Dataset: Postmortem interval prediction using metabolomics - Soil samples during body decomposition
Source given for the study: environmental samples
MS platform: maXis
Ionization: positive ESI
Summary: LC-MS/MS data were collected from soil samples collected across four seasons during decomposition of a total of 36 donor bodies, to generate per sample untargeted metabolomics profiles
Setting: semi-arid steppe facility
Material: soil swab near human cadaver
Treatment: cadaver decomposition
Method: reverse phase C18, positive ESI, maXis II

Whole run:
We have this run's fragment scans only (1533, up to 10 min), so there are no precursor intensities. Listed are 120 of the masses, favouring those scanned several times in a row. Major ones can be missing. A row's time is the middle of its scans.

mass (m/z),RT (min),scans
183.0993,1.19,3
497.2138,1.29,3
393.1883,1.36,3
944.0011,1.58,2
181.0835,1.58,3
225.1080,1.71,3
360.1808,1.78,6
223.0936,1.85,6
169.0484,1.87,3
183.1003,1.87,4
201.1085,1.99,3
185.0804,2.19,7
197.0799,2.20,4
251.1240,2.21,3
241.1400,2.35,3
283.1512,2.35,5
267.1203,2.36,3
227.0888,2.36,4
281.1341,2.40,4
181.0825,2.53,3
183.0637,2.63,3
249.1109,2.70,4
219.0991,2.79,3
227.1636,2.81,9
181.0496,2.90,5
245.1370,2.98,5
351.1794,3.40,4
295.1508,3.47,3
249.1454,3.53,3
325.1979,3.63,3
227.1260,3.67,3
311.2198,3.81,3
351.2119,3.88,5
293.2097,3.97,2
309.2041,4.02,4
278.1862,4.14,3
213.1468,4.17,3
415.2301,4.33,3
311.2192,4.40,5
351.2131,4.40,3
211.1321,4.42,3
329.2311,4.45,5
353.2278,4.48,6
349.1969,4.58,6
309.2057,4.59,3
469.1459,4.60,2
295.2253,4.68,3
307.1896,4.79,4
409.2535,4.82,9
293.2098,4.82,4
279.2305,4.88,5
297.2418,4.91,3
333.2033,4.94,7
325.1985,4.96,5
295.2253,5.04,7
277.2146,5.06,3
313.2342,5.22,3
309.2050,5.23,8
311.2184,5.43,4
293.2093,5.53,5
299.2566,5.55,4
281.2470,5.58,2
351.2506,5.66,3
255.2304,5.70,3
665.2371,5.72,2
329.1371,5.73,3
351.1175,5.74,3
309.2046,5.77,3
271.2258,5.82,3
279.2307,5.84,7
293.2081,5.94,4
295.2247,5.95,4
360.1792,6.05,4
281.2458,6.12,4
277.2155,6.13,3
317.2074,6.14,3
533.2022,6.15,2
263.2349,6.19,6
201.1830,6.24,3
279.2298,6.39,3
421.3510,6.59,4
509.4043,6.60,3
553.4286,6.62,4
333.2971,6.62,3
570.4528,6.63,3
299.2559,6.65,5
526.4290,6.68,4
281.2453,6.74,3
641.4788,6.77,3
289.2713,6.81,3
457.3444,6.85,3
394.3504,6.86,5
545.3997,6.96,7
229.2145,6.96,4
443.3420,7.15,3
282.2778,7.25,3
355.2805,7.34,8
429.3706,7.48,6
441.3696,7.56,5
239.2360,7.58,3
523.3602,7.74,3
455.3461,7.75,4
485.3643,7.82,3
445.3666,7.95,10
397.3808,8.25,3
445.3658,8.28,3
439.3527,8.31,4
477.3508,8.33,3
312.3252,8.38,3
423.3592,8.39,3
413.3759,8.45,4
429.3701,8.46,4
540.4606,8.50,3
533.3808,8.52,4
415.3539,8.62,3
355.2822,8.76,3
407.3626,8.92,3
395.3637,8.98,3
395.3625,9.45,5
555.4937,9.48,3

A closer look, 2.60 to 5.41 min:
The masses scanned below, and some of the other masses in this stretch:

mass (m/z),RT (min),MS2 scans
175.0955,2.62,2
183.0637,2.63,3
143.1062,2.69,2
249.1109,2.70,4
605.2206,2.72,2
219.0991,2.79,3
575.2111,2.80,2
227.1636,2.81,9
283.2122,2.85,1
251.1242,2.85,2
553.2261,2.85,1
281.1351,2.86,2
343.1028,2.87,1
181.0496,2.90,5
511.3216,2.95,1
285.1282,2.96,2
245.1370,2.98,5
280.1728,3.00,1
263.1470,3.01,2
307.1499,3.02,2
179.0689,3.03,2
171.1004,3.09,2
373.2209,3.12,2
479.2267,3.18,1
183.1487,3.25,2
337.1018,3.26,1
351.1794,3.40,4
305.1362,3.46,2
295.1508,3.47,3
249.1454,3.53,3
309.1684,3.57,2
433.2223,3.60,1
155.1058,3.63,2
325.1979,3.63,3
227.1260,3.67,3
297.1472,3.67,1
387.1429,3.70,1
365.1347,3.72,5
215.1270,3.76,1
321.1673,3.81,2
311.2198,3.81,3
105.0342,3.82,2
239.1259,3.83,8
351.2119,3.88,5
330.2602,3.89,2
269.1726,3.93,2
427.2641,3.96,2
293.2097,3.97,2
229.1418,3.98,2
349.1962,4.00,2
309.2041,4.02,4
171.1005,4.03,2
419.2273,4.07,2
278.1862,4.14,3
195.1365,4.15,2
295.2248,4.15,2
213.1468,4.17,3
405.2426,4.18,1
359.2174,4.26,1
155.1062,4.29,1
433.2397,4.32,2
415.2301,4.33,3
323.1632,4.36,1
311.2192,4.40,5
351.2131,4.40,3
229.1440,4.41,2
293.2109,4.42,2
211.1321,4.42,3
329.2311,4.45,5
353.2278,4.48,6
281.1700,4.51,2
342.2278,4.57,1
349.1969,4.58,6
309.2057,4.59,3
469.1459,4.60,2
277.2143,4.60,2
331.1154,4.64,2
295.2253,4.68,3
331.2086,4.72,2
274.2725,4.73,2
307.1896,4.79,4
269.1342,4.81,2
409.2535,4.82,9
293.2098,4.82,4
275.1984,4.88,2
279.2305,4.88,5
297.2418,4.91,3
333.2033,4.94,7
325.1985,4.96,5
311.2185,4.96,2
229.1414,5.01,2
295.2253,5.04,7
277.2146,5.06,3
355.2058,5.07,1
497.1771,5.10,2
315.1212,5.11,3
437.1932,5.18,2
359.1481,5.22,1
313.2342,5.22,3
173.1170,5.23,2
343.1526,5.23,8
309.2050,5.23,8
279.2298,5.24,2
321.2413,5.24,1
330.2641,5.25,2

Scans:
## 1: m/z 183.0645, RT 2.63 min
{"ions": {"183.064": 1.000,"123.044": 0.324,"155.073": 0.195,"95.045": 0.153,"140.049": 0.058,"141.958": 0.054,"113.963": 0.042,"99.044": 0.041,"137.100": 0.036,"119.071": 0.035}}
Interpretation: Level 2: Syringaldehyde | C9H10O4 | [M+H]+ | COc1cc(C=O)cc(OC)c1O.
Peak formulas, by exact mass:
m/z 123.044 C7H7O2+ (loss of C2H4O2)
m/z 183.064 C9H11O4+ precursor

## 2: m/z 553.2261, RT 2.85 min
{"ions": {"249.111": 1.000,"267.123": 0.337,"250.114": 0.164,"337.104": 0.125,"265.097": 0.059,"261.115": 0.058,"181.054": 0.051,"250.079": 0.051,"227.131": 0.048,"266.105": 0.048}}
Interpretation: Likely formula C27H36O12 ([M+H]+, ion C27H37O12+).
Peak formulas, by exact mass:
m/z 249.111 C14H17O4+
m/z 261.115 C15H17O4+
m/z 267.123 C14H19O5+

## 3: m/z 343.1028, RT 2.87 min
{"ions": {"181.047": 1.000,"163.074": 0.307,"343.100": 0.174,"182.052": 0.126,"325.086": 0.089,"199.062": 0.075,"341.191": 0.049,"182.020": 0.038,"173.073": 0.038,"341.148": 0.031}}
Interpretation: Ion formula C15H19O9+; adduct and structure open.
Peak formulas, by exact mass:
m/z 163.074 C10H11O2+
m/z 181.047 C9H9O4+
m/z 199.062 C9H11O5+
m/z 343.100 C15H19O9+ precursor

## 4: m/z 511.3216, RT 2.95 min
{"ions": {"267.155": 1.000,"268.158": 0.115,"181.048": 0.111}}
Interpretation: Ion formula C26H48NaO8+; adduct and structure open.
Peak formulas, by exact mass:
m/z 267.155 C13H24NaO4+

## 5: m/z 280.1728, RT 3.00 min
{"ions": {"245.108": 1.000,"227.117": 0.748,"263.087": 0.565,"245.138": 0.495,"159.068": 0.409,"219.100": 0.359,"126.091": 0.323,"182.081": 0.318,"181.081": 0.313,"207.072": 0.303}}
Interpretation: Losses from the precursor: H2O + NH3 to 245.138.

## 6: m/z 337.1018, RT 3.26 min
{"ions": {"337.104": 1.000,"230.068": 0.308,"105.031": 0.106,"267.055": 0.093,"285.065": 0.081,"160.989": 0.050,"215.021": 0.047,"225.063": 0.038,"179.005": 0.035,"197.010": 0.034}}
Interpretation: [M+Na]+ of C18H18O5, probably Diethylene glycol dibenzoate, O=C(OCCOCCOC(=O)c1ccccc1)c1ccccc1.
Structure candidates for C18H18O5 [M+Na]+, most likely first:
Diethylene glycol dibenzoate, O=C(OCCOCCOC(=O)c1ccccc1)c1ccccc1: 0.80
other: 0.20
Peak formulas, by exact mass:
m/z 105.031 C5H6NaO+
m/z 337.104 C18H18NaO5+ precursor

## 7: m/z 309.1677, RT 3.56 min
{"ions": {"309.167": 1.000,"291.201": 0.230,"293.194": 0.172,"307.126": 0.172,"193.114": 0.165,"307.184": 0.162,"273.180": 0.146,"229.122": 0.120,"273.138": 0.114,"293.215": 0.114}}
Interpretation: Tentative composition C17H25O5+. The call may need more than this one scan. Some main peaks are unassigned, so the spectrum may be mixed.

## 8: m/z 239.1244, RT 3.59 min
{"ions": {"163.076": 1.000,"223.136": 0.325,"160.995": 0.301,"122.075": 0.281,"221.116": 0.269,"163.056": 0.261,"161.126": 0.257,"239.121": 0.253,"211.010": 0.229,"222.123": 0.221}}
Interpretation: Ion formula C13H19O4+; adduct and structure open. A better scan would help confirm this.

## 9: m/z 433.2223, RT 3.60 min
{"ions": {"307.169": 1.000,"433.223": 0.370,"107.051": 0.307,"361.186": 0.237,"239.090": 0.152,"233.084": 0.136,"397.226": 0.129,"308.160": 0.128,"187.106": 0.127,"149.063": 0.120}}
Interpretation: Likely formula C24H32O7 ([M+H]+, ion C24H33O7+). A better scan would help confirm this.
Peak formulas, by exact mass:
m/z 239.090 C12H15O5+
m/z 307.169 C21H23O2+
m/z 433.223 C24H33O7+ precursor

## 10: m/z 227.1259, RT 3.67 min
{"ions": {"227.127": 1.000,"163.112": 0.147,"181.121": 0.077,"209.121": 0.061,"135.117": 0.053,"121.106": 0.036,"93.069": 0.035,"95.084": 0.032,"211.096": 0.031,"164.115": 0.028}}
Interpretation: Tentative composition C12H19O4+.
Peak formulas, by exact mass:
m/z 93.069 C7H9+
m/z 135.117 C10H15+ (loss of C2H4O4)
m/z 163.112 C11H15O+ (loss of CH2O2 + H2O)
m/z 181.121 C11H17O2+ (loss of CH2O2)
m/z 211.096 C11H15O4+ (loss of CH4)
m/z 227.127 C12H19O4+ precursor

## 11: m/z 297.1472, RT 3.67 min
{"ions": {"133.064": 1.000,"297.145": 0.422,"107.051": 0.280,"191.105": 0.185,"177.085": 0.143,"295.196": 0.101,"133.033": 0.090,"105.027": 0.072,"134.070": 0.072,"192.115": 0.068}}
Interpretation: Tentative composition C19H21O3+. A better scan would help confirm this.
Peak formulas, by exact mass:
m/z 133.064 C9H9O+
m/z 191.105 C12H15O2+

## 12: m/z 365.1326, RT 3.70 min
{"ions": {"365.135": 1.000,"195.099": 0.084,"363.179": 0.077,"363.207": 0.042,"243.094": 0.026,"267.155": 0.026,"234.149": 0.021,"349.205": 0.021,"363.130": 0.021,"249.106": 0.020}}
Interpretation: Ion formula C20H22NaO5+; adduct and structure open. Another ion of the same compound would help confirm this.

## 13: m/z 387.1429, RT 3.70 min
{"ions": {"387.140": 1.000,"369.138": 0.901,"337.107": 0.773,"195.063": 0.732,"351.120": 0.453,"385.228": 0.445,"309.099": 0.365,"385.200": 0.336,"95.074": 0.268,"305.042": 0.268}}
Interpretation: Tentative composition C21H23O7+. Some main peaks are unassigned, so the spectrum may be mixed.

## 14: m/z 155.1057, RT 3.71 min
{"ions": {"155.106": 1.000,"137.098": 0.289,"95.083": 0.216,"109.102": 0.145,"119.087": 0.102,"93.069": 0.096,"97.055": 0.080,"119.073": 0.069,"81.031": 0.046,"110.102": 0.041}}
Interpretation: Likely formula C9H14O2 ([M+H]+, ion C9H15O2+). A better scan would help confirm this.
Structure candidates for C9H14O2 [M+H]+, most likely first:
5-pent-1-enyloxolan-2-one, CCCC=CC1CCC(=O)O1: 0.13
5-(3-methylbut-1-enyl)oxolan-2-one, CC(C)C=CC1CCC(=O)O1: 0.04
other: 0.83
Peak formulas, by exact mass:
m/z 93.069 C7H9+ (loss of C2H6O2)
m/z 109.102 C8H13+ (loss of CH2O2)
m/z 119.087 C9H11+ (loss of 2 H2O)
m/z 137.098 C9H13O+ (loss of H2O)
m/z 155.106 C9H15O2+ precursor

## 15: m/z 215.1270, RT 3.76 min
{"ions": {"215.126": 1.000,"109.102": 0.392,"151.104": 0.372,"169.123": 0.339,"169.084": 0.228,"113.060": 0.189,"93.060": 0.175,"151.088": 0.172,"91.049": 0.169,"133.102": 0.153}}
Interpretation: Ion formula C11H19O4+; adduct and structure open. A better scan would help confirm this.

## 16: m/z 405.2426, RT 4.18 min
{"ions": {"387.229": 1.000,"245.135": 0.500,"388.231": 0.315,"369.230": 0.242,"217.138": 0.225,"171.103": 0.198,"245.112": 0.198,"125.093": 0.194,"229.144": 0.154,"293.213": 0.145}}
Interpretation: Tentative composition C20H37O8+. A better scan would help confirm this.

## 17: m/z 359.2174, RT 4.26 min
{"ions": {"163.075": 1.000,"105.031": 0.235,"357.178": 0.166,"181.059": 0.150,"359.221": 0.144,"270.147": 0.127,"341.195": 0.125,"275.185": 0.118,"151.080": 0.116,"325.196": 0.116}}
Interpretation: Formula candidates: C17H31N2O6+, score 0.11.

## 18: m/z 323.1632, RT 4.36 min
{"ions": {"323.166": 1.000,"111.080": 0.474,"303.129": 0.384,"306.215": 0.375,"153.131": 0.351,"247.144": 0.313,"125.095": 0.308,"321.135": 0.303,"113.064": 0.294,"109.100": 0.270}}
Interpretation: Not annotated.

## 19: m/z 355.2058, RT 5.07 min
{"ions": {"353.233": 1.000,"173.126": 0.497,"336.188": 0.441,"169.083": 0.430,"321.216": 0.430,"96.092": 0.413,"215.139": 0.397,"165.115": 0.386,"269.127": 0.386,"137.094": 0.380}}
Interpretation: Losses from the precursor: H2S to 321.216.

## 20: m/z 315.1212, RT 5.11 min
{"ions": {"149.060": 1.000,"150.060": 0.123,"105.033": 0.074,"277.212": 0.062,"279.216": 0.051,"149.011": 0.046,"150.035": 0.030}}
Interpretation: [M+H]+ of C18H18O5, probably Diethylene glycol dibenzoate, O=C(OCCOCCOC(=O)c1ccccc1)c1ccccc1. A better scan would help confirm this.
Structure candidates for C18H18O5 [M+H]+, most likely first:
Diethylene glycol dibenzoate, O=C(OCCOCCOC(=O)c1ccccc1)c1ccccc1: 0.83
other: 0.17
Peak formulas, by exact mass:
m/z 105.033 C7H5O+ benzoyl
m/z 149.060 C9H9O2+ (*CCOC(=O)c1ccccc1)

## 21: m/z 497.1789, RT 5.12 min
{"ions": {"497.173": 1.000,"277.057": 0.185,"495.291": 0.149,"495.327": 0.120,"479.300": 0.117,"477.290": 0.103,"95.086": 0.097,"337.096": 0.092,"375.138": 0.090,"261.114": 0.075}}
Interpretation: Tentative composition C25H30NaO9+. A better scan would help confirm this.

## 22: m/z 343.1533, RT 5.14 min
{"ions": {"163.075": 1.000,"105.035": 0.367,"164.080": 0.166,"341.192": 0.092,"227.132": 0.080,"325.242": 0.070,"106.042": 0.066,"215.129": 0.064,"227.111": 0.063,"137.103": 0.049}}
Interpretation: [M+H]+ of C20H22O5; probably Di(propylene glycol) dibenzoate, CC(COCC(C)OC(=O)c1ccccc1)OC(=O)c1ccccc1 or a near isomer. Likely class: Benzene and substituted derivatives.
Structure candidates for C20H22O5 [M+H]+, most likely first:
Di(propylene glycol) dibenzoate, CC(COCC(C)OC(=O)c1ccccc1)OC(=O)c1ccccc1: 0.45
3-(3-benzoyloxypropoxy)propyl benzoate, O=C(OCCCOCCCOC(=O)c1ccccc1)c1ccccc1: 0.08
2-(2-benzoyloxypropoxy)propyl benzoate, CC(COC(=O)c1ccccc1)OCC(C)OC(=O)c1ccccc1: 0.07
other: 0.40
Peak formulas, by exact mass:
m/z 105.035 C7H5O+
m/z 163.075 C10H11O2+

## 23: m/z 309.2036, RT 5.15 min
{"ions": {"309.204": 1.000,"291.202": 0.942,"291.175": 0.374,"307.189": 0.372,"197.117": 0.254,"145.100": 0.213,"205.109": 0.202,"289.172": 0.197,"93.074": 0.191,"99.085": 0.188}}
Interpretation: Tentative composition C18H29O4+. A better scan would help confirm this. Some main peaks are unassigned, so the spectrum may be mixed.

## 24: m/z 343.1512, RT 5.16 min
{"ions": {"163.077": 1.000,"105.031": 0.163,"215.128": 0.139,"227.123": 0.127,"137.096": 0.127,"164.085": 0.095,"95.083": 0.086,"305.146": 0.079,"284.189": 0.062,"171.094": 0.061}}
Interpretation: [M+H]+ of C20H22O5; probably Di(propylene glycol) dibenzoate, CC(COCC(C)OC(=O)c1ccccc1)OC(=O)c1ccccc1 or a near isomer.
Structure candidates for C20H22O5 [M+H]+, most likely first:
Di(propylene glycol) dibenzoate, CC(COCC(C)OC(=O)c1ccccc1)OC(=O)c1ccccc1: 0.43
3-(3-benzoyloxypropoxy)propyl benzoate, O=C(OCCCOCCCOC(=O)c1ccccc1)c1ccccc1: 0.04
other: 0.53
Peak formulas, by exact mass:
m/z 137.096 C9H13O+
m/z 163.077 C10H11O2+

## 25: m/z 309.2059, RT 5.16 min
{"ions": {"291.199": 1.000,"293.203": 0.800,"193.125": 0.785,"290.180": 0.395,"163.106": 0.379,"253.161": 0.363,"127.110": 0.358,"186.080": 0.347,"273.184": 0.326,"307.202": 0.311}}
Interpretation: Losses from the precursor: 2 H2O to 273.184.

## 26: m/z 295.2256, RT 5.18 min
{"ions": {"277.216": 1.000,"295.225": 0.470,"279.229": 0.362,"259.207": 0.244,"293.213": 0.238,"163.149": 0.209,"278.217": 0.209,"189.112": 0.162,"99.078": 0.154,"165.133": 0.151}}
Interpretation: Ion formula C18H31O3+; adduct and structure open.

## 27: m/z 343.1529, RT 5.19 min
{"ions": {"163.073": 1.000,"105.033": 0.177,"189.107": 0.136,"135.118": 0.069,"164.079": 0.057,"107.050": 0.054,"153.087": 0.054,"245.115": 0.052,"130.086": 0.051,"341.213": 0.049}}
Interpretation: Ion formula C20H23O5+; adduct and structure open. Some main peaks are unassigned, so the spectrum may be mixed.

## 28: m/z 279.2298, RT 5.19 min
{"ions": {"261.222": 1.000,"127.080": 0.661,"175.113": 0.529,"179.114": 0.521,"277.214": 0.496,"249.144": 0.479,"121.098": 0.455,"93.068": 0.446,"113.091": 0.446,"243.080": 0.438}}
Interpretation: Tentative composition C18H31O2+.

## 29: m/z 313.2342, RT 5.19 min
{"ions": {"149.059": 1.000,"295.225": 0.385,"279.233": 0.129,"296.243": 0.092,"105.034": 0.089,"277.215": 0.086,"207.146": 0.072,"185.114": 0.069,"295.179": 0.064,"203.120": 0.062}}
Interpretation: Ion formula C18H33O4+; adduct and structure open. A better scan would help confirm this.
Peak formulas, by exact mass:
m/z 105.034 C7H5O+
m/z 149.059 C9H9O2+
m/z 277.215 C18H29O2+ (loss of 2 H2O)
m/z 295.225 C18H31O3+ (loss of H2O)

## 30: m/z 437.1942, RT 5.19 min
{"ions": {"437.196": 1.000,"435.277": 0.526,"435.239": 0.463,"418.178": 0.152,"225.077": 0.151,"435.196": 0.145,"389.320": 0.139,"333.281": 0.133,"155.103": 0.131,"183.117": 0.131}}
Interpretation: Tentative composition C24H30NaO6+. Another ion of the same compound would help confirm this.

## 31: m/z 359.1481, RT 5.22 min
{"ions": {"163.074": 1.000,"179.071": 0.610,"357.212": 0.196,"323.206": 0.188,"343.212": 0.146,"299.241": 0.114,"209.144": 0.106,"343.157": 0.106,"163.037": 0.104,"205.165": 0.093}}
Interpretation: Likely formula C20H22O6 ([M+H]+, ion C20H23O6+).
Peak formulas, by exact mass:
m/z 163.037 C9H7O3+
m/z 163.074 C10H11O2+
m/z 179.071 C10H11O3+

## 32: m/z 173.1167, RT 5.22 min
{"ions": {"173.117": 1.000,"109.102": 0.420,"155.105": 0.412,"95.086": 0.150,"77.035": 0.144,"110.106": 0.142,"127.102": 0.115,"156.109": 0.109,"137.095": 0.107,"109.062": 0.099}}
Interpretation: Likely formula C9H16O3 ([M+H]+, ion C9H17O3+).
Structure candidates for C9H16O3 [M+H]+, most likely first:
5-hydroxy-3-pentyloxolan-2-one, CCCCCC1CC(O)OC1=O: 0.08
5-(hydroxymethyl)-3-methyl-3-propyloxolan-2-one, CCCC1(C)CC(CO)OC1=O: 0.07
Hexacyclonate, O=C(O)CC1(CO)CCCCC1: 0.05
other: 0.80
Peak formulas, by exact mass:
m/z 95.086 C7H11+ (loss of C2H6O3)
m/z 109.102 C8H13+ (loss of CH2O2 + H2O)
m/z 137.095 C9H13O+ (loss of 2 H2O)
m/z 155.105 C9H15O2+ (loss of H2O)
m/z 173.117 C9H17O3+ precursor

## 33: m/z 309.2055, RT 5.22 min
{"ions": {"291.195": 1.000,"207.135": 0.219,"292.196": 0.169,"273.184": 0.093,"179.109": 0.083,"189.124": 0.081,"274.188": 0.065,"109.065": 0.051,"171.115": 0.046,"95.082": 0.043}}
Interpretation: Tentative composition C18H29O4+. A better scan would help confirm this.
Peak formulas, by exact mass:
m/z 109.065 C7H9O+
m/z 273.184 C18H25O2+ (loss of 2 H2O)
m/z 291.195 C18H27O3+ (loss of H2O)

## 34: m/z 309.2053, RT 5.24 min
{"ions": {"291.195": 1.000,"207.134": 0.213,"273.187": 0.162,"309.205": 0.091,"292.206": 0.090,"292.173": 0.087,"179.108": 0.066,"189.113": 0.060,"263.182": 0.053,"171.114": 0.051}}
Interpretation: Likely formula C18H28O4 ([M+H]+, ion C18H29O4+).
Peak formulas, by exact mass:
m/z 179.108 C11H15O2+
m/z 189.113 C9H17O4+
m/z 273.187 C18H25O2+ (loss of 2 H2O)
m/z 291.195 C18H27O3+ (loss of H2O)
m/z 309.205 C18H29O4+ precursor

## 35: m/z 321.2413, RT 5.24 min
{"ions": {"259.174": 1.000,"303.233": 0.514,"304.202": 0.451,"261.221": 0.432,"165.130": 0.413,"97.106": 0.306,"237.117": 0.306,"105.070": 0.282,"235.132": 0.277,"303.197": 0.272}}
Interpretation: Tentative composition C20H33O3+.

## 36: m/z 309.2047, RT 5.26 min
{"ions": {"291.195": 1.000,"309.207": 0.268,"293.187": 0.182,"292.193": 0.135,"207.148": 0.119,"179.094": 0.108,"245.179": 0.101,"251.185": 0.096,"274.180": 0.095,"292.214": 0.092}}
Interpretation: Tentative composition C18H29O4+. A better scan would help confirm this.
Peak formulas, by exact mass:
m/z 291.195 C18H27O3+ (loss of H2O)
m/z 309.207 C18H29O4+ precursor

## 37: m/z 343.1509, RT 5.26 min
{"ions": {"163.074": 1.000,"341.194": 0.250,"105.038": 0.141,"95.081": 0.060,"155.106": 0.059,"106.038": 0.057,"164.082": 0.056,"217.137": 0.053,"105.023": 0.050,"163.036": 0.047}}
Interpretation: [M+H]+ of C20H22O5; probably Di(propylene glycol) dibenzoate, CC(COCC(C)OC(=O)c1ccccc1)OC(=O)c1ccccc1 or a near isomer.
Structure candidates for C20H22O5 [M+H]+, most likely first:
Di(propylene glycol) dibenzoate, CC(COCC(C)OC(=O)c1ccccc1)OC(=O)c1ccccc1: 0.43
2-(2-benzoyloxypropoxy)propyl benzoate, CC(COC(=O)c1ccccc1)OCC(C)OC(=O)c1ccccc1: 0.03
other: 0.54
Peak formulas, by exact mass:
m/z 155.106 C9H15O2+
m/z 163.074 C10H11O2+

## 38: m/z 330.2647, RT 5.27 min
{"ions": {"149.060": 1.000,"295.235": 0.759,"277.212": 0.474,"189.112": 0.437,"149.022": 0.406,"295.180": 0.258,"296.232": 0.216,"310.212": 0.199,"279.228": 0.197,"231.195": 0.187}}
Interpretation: Tentative composition C18H36NO4+. A better scan would help confirm this. Some main peaks are unassigned, so the spectrum may be mixed.

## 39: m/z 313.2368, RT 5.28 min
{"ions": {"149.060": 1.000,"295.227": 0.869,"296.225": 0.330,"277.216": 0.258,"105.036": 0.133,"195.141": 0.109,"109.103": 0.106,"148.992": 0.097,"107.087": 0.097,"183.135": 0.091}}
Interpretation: Tentative composition C18H33O4+.
Peak formulas, by exact mass:
m/z 107.087 C8H11+
m/z 109.103 C8H13+
m/z 149.060 C9H9O2+
m/z 277.216 C18H29O2+ (loss of 2 H2O)
m/z 295.227 C18H31O3+ (loss of H2O)

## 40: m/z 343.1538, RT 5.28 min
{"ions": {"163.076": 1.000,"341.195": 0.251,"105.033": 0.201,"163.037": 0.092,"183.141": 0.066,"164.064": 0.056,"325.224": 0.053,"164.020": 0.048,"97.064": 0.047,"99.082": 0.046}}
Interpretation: [M+H]+ of C20H22O5; probably Di(propylene glycol) dibenzoate, CC(COCC(C)OC(=O)c1ccccc1)OC(=O)c1ccccc1 or a near isomer.
Structure candidates for C20H22O5 [M+H]+, most likely first:
Di(propylene glycol) dibenzoate, CC(COCC(C)OC(=O)c1ccccc1)OC(=O)c1ccccc1: 0.44
2-(2-benzoyloxypropoxy)propyl benzoate, CC(COC(=O)c1ccccc1)OCC(C)OC(=O)c1ccccc1: 0.07
3-(3-benzoyloxypropoxy)propyl benzoate, O=C(OCCCOCCCOC(=O)c1ccccc1)c1ccccc1: 0.05
other: 0.44
Peak formulas, by exact mass:
m/z 97.064 C6H9O+
m/z 105.033 C7H5O+
m/z 163.076 C10H11O2+

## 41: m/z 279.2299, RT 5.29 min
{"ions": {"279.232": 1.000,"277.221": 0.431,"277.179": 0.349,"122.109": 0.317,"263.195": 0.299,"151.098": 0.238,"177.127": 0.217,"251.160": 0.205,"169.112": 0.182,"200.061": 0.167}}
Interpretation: Tentative composition C18H31O2+. A better scan would help confirm this.

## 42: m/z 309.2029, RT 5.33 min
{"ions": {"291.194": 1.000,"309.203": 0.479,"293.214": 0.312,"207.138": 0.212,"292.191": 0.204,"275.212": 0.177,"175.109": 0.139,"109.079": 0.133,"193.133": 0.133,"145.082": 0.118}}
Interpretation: Tentative composition C18H29O4+. A better scan would help confirm this.

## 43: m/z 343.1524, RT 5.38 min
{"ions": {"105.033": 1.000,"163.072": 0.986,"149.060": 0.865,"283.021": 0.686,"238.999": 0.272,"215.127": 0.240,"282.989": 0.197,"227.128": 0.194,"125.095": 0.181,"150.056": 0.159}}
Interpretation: [M+H]+ of C20H22O5; a weak lead is Di(propylene glycol) dibenzoate, CC(COCC(C)OC(=O)c1ccccc1)OC(=O)c1ccccc1 or something close to it.

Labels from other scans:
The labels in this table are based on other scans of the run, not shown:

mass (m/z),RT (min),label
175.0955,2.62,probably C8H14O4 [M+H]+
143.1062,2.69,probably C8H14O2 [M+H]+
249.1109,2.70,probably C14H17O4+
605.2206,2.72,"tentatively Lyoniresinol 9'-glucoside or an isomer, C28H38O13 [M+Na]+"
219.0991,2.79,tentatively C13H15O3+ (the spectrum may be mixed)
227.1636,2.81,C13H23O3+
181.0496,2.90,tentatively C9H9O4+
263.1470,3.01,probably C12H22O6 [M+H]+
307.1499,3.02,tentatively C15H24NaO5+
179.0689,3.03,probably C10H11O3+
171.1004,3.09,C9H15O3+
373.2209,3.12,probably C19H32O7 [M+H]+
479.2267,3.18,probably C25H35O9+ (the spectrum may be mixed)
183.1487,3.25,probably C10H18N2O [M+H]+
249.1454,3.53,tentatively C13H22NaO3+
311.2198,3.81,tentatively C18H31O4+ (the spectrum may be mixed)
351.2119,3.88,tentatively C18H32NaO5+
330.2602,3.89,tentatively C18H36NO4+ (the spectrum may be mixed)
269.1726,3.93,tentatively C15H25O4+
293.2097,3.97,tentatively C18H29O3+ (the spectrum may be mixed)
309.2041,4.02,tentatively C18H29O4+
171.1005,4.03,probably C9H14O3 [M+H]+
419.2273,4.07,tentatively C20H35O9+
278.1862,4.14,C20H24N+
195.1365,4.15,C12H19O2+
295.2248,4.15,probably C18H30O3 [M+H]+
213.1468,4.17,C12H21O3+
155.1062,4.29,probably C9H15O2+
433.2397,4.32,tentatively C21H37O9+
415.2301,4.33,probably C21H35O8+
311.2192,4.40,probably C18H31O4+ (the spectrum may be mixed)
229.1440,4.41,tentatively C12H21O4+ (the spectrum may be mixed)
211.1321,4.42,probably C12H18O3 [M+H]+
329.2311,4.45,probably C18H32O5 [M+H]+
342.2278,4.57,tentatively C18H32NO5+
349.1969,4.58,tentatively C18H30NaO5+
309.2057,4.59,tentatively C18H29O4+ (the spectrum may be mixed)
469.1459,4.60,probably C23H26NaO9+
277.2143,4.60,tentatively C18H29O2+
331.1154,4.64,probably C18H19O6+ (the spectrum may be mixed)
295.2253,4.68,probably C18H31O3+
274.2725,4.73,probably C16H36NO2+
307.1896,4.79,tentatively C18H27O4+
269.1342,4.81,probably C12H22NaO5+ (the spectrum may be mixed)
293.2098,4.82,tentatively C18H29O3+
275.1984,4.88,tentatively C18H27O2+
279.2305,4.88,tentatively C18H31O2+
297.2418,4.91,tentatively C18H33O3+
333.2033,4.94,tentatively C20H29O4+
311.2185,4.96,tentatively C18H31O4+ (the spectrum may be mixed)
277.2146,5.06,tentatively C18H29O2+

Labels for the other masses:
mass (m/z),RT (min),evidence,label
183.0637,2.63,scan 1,"putatively Syringaldehyde, C9H10O4 [M+H]+"
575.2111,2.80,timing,probably [M+Na]+ of the molecule that gives 553.2261 (C27H36O12)
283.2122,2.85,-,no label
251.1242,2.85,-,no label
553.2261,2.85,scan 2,probably C27H36O12 [M+H]+
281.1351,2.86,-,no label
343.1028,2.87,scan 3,C15H19O9+
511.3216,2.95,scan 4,C26H48NaO8+
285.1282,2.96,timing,probably [M+Na]+ of the molecule that gives 263.1470 (C12H22O6)
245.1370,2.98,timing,probably [M+H-H2O]+ of the molecule that gives 263.1470 (C12H22O6)
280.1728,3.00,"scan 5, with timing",probably [M+NH4]+ of the molecule that gives 263.1470 (C12H22O6)
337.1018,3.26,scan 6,"likely Diethylene glycol dibenzoate, C18H18O5 [M+Na]+, usually a lab contaminant"
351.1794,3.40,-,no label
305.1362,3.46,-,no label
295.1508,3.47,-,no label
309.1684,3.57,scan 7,tentatively C17H25O5+ (the spectrum may be mixed)
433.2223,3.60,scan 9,probably C24H32O7 [M+H]+
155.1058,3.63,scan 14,probably C9H14O2 [M+H]+
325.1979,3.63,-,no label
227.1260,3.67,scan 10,tentatively C12H19O4+
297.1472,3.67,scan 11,tentatively C19H21O3+
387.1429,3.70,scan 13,tentatively C21H23O7+ (the spectrum may be mixed)
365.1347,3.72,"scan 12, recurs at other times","probably C20H22NaO5+ (perhaps background, or a peak's tail)"
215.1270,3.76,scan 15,probably C11H19O4+
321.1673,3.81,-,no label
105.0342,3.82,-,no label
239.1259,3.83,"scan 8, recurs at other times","probably C13H19O4+ (perhaps background, or a peak's tail)"
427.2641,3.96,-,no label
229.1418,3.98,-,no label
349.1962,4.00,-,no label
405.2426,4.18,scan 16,tentatively C20H37O8+
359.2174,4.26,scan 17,no label
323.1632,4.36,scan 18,no label
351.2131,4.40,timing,probably [M+Na]+ of the molecule that gives 329.2311 (C18H32O5)
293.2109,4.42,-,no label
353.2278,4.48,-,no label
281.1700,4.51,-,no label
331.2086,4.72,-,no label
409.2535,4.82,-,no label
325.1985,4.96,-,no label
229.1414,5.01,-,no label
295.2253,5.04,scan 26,probably C18H31O3+
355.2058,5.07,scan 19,no label
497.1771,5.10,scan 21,tentatively C25H30NaO9+
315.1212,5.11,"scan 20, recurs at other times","likely Diethylene glycol dibenzoate, C18H18O5 [M+H]+, usually a lab contaminant (perhaps background, or a peak's tail)"
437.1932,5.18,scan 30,tentatively C24H30NaO6+
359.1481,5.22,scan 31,probably C20H22O6 [M+H]+
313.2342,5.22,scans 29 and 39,probably C18H33O4+
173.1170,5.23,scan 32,probably C9H16O3 [M+H]+
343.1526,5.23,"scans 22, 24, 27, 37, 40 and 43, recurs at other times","likely Di(propylene glycol) dibenzoate or an isomer, C20H22O5 [M+H]+, usually a lab contaminant (perhaps background, or a peak's tail)"
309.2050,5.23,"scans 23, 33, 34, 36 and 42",probably C18H28O4 [M+H]+
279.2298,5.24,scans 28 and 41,tentatively C18H31O2+
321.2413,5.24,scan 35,tentatively C20H33O3+
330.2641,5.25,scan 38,tentatively C18H36NO4+ (the spectrum may be mixed)

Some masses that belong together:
- At 2.85 min, 2 masses probably come from one molecule, C27H36O12: 553.2261 [M+H]+ and 575.2111 [M+Na]+.
- At 3.01 min, 4 masses probably come from one molecule, C12H22O6: 263.1470 [M+H]+, 285.1282 [M+Na]+, 280.1728 [M+NH4]+ and 245.1370 [M+H-H2O]+.
- At 4.45 min, 2 masses probably come from one molecule, C18H32O5: 329.2311 [M+H]+ and 351.2131 [M+Na]+.